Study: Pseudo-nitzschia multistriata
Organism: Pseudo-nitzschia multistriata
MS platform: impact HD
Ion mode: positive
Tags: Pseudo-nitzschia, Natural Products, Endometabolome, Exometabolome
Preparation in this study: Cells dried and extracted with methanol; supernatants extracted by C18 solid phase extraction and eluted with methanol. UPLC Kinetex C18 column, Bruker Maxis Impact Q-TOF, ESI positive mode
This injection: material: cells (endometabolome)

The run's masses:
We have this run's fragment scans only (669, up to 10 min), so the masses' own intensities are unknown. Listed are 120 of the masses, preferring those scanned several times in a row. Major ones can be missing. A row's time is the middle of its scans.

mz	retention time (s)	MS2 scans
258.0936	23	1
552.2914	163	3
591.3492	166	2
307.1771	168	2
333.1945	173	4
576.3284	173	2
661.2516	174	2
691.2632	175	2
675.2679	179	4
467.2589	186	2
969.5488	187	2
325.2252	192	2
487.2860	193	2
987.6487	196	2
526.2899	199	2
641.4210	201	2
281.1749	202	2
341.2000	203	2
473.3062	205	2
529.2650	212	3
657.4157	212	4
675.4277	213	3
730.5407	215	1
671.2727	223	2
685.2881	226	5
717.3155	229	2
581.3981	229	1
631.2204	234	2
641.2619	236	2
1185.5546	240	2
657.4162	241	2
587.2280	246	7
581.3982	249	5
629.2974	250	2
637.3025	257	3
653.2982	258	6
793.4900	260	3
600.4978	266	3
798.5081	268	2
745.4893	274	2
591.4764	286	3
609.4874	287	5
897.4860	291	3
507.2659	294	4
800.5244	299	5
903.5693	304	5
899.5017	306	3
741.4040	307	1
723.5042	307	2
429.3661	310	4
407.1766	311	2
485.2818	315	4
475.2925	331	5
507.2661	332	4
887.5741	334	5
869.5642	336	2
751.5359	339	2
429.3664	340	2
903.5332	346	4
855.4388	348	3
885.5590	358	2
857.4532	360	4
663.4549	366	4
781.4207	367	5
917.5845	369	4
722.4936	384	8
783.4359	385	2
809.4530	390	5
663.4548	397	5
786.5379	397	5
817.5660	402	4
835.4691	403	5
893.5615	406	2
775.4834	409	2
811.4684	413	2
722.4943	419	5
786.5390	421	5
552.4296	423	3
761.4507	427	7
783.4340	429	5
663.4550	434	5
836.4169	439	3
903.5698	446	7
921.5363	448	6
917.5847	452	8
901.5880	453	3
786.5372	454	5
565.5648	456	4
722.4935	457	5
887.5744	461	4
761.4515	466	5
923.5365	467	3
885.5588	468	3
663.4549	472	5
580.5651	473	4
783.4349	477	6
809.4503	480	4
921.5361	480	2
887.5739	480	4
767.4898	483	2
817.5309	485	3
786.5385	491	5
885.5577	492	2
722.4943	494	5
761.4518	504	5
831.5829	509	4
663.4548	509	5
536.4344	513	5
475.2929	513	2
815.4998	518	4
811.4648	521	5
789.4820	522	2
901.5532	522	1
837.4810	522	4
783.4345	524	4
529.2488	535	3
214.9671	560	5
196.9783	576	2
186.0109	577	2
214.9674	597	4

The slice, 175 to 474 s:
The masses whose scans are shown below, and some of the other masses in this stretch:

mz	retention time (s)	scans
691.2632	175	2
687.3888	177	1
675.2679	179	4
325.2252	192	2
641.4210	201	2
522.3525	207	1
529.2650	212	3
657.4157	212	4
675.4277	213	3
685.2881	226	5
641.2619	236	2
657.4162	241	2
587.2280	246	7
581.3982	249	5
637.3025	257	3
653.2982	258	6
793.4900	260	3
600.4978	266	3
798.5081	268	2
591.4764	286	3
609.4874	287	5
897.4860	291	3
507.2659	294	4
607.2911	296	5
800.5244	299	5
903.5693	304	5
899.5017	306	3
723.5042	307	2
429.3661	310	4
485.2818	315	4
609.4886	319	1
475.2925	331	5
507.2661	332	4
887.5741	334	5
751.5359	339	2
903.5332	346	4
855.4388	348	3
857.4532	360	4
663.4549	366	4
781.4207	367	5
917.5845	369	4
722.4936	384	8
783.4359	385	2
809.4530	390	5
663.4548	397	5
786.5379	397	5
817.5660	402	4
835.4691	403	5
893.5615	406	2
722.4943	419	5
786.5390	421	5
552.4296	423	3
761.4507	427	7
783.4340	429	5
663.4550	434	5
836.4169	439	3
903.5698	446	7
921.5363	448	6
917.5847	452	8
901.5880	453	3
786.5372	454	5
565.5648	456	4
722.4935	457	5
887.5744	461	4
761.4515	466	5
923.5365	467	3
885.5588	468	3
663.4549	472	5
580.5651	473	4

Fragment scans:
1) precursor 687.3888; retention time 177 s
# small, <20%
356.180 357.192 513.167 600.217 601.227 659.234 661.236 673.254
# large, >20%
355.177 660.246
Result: Best ion formula, uncertain: C40H56NaO8+.

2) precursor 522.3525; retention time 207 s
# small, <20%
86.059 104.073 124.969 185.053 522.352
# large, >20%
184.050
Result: Formula candidates: C26H49N3NaO6+ 0.09. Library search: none.

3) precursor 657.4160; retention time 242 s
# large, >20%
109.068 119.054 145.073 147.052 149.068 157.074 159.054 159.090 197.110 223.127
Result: No formula scored well. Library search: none.

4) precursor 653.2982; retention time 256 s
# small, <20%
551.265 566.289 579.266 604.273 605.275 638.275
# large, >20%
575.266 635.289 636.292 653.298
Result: Assigned product ions: 635.289 C37H39N4O6+, 605.275 C36H37N4O5+, 575.266 C35H35N4O4+, 566.289 C36H40NO5+, 551.265 C33H35N4O4+. Likely formula C37H40N4O7 ([M+H]+, ion C37H41N4O7+). Estimated probability 0.91. Likely class: Tetrapyrroles and derivatives.
Possible structures for C37H40N4O7 [M+H]+ (probability):
- 0.07 C=Cc1c2[nH]c(c1C)C=C1N=C(C(=C(O)C(=O)OC)C3=NC(=CC4=NC(=C2)C(C)=C4CC)C(C)=C3C(=O)OC)C(CCC(=O)OC)C1C
- 0.06 C=CC1=C(C)C2=NC1=CC1=NC(=C(CC)C1=CO)C=C1N=C(C(CC(=O)OC)=C3NC(=C2)C(C)C3CCC(=O)OC)C(C(=O)OC)=C1C
- 0.04 C=Cc1c(C)c2cc3nc(c4c5nc(cc6[nH]c(cc1[nH]2)c(C)c6CC)C(C)=C5C(=O)OC4(OC)C(=O)OC)C(CCC(=O)OC)C3C
- 0.83 none of these

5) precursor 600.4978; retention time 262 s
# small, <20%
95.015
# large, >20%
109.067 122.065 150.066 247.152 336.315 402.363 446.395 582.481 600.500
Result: No formula scored well. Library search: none.

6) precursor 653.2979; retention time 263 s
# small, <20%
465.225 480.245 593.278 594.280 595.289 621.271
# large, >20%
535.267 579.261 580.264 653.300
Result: Neutral losses: CH4O to 621.271. Peaks explained: 621.271 C36H37N4O6+, 595.289 C35H39N4O5+, 579.261 C34H35N4O5+. Likely formula C37H40N4O7 ([M+H]+, ion C37H41N4O7+). Estimated probability 0.77.
Possible structures for C37H40N4O7 [M+H]+ (probability):
- 0.13 C=Cc1c2[nH]c(c1C)C=C1N=C(C(=C(O)C(=O)OC)C3=NC(=CC4=NC(=C2)C(C)=C4CC)C(C)=C3C(=O)OC)C(CCC(=O)OC)C1C
- 0.87 none of these

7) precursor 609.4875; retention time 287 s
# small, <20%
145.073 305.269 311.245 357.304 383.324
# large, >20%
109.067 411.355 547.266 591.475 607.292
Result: Neutral losses: H2O to 591.475. No formula scored well. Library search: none.

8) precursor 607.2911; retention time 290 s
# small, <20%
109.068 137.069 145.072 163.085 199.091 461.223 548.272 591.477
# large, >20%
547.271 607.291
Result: Best ion formula, uncertain: C36H39N4O5+. A better scan would help confirm this. Estimated probability 0.76.

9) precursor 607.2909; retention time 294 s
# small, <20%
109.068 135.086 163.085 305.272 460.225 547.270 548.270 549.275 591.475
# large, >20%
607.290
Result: Neutral losses: C2H4O2 to 547.270. Best ion formula, uncertain: C36H39N4O5+. A better scan would help confirm this.

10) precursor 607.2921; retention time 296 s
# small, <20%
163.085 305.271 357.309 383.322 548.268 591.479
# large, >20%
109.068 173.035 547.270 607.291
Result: Neutral losses: C2H4O2 to 547.270. Fragments: 547.270 C34H35N4O3+, 173.035 C9H5N2O2+. Best ion formula, uncertain: C36H39N4O5+.

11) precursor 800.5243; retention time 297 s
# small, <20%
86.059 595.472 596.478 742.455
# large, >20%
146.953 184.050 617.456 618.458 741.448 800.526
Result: Neutral losses: C3H9N to 741.448. Fragment formulas: 741.448 C41H67NaO8P+, 617.456 C41H61O4+, 595.472 C39H63O4+. Best ion formula, uncertain: C44H76NNaO8P+. Estimated probability 0.71. Likely class: Glycerophospholipids.

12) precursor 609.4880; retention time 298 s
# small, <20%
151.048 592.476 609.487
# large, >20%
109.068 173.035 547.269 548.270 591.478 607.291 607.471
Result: Neutral losses: H2O to 591.478. Best ion formula, uncertain: C40H65O4+. Some main peaks are unassigned, so the spectrum may be mixed.

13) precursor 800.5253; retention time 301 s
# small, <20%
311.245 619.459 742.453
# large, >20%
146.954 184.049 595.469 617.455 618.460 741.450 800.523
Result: Neutral losses: C3H9N to 741.450. Best ion formula, uncertain: C44H76NNaO8P+. Estimated probability 0.71. Likely class: Glycerophospholipids.

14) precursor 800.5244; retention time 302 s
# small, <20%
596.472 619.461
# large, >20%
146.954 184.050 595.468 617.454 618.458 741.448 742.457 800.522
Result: Neutral losses: C3H9N to 741.448. Best ion formula, uncertain: C44H76NNaO8P+. Estimated probability 0.71. Likely class: Glycerophospholipids.

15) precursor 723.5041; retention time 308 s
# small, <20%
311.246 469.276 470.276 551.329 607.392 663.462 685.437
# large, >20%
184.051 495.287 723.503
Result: Best ion formula, uncertain: C39H72NaO10+. A better scan would help confirm this.

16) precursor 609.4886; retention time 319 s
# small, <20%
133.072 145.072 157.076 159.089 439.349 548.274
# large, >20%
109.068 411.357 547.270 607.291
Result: Fragments with one fitting formula: 157.076 C10H9N2+. No formula scored well. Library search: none.

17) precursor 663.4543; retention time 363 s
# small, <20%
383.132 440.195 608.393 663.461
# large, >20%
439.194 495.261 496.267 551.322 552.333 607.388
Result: Ion formula C42H64O4P+; adduct and structure open. A better scan would help confirm this.

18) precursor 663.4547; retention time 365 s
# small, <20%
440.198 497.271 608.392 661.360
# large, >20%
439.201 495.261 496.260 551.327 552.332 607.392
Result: Neutral losses: C4H8 to 607.392. Ion formula C42H64O4P+; adduct and structure open. A better scan would help confirm this. Some main peaks are unassigned, so the spectrum may be mixed.

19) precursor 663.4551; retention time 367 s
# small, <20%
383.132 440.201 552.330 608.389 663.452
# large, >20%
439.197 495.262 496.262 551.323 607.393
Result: Neutral losses: C4H8 to 607.393. Ion formula C42H64O4P+; adduct and structure open. A better scan would help confirm this.

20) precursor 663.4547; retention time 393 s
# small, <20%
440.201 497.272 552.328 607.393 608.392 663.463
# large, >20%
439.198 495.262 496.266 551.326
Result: Ion formula C42H64O4P+; adduct and structure open. A better scan would help confirm this.

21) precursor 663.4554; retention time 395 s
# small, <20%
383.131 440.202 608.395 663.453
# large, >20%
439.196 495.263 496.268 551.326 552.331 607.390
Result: Ion formula C42H64O4P+; adduct and structure open. A better scan would help confirm this.

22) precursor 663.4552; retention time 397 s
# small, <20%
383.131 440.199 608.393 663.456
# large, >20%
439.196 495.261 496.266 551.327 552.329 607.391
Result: Neutral losses: C4H8 to 607.391. Ion formula C42H64O4P+; adduct and structure open. A better scan would help confirm this.

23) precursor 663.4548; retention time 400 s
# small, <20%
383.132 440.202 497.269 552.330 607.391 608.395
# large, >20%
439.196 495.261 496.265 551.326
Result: Neutral losses: C4H8 to 607.391. Ion formula C42H64O4P+; adduct and structure open. A better scan would help confirm this.

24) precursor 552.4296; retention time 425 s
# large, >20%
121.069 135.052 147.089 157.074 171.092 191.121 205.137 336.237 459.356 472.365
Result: No formula scored well. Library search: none.

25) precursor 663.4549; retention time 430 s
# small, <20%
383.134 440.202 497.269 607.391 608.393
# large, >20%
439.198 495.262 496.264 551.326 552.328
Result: Neutral losses: C4H8 to 607.391. Ion formula C42H64O4P+; adduct and structure open. A better scan would help confirm this.

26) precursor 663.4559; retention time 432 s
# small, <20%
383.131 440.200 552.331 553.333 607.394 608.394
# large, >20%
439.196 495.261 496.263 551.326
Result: Ion formula C42H64O4P+; adduct and structure open. A better scan would help confirm this. Some main peaks are unassigned, so the spectrum may be mixed.

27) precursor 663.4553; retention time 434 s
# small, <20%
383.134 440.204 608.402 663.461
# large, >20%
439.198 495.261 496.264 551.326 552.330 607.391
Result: Neutral losses: C4H8 to 607.391. Ion formula C42H64O4P+; adduct and structure open. A better scan would help confirm this.

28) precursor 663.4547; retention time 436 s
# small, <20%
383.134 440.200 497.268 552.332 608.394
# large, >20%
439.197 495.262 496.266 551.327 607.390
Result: Neutral losses: C4H8 to 607.390. Ion formula C42H64O4P+; adduct and structure open. A better scan would help confirm this.

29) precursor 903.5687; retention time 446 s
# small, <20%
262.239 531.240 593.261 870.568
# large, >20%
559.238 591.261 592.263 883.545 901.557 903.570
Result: Best ion formula, uncertain: C55H75N4O7+. This spectrum alone may not be enough to confirm it.

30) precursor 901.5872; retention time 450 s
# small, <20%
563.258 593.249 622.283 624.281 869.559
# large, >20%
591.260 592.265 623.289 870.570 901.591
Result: Neutral losses: CH4O to 869.559. No formula scored well. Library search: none.

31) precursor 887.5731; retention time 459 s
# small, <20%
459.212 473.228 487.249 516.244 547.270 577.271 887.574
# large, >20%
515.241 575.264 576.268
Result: Fragment formulas: 575.264 C35H35N4O4+, 547.270 C34H35N4O3+, 473.228 C37H29+, 459.212 C36H27+. Best ion formula, uncertain: C55H75N4O6+. Estimated probability 0.68.

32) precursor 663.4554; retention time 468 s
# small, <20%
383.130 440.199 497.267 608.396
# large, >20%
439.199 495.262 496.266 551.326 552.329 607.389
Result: Ion formula C42H64O4P+; adduct and structure open. A better scan would help confirm this.

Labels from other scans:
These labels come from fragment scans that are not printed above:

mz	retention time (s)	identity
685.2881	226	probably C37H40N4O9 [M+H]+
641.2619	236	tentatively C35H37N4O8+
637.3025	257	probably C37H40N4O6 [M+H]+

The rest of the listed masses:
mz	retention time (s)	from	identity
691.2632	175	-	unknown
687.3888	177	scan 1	tentatively C40H56NaO8+
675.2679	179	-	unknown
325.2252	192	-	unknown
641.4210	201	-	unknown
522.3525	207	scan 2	unknown
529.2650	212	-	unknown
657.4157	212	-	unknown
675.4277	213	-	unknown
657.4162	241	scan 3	unknown
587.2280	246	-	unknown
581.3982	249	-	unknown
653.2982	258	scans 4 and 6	probably C37H40N4O7 [M+H]+
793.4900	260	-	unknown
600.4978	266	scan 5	unknown
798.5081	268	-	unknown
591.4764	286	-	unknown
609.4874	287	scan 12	tentatively C40H65O4+ (the spectrum may be mixed)
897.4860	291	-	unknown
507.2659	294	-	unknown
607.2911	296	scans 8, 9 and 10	tentatively C36H39N4O5+
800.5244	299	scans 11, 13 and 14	tentatively C44H76NNaO8P+
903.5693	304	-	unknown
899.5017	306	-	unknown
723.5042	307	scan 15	tentatively C39H72NaO10+
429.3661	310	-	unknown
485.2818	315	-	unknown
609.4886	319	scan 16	unknown
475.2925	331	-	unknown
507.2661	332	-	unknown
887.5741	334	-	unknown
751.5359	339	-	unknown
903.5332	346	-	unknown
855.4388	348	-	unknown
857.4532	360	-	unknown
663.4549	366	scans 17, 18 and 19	probably C42H64O4P+
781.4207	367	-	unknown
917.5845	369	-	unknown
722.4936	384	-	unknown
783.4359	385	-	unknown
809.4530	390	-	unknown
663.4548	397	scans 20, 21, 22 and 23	probably C42H64O4P+
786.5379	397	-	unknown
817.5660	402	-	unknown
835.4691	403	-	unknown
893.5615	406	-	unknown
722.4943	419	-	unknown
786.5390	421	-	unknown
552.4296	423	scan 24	unknown
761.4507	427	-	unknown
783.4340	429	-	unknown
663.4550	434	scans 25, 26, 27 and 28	probably C42H64O4P+
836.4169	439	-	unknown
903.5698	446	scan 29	tentatively C55H75N4O7+
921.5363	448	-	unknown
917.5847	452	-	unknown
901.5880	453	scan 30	unknown
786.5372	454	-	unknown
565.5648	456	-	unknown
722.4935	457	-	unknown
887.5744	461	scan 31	tentatively C55H75N4O6+
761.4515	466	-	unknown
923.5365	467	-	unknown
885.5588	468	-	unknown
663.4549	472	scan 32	probably C42H64O4P+
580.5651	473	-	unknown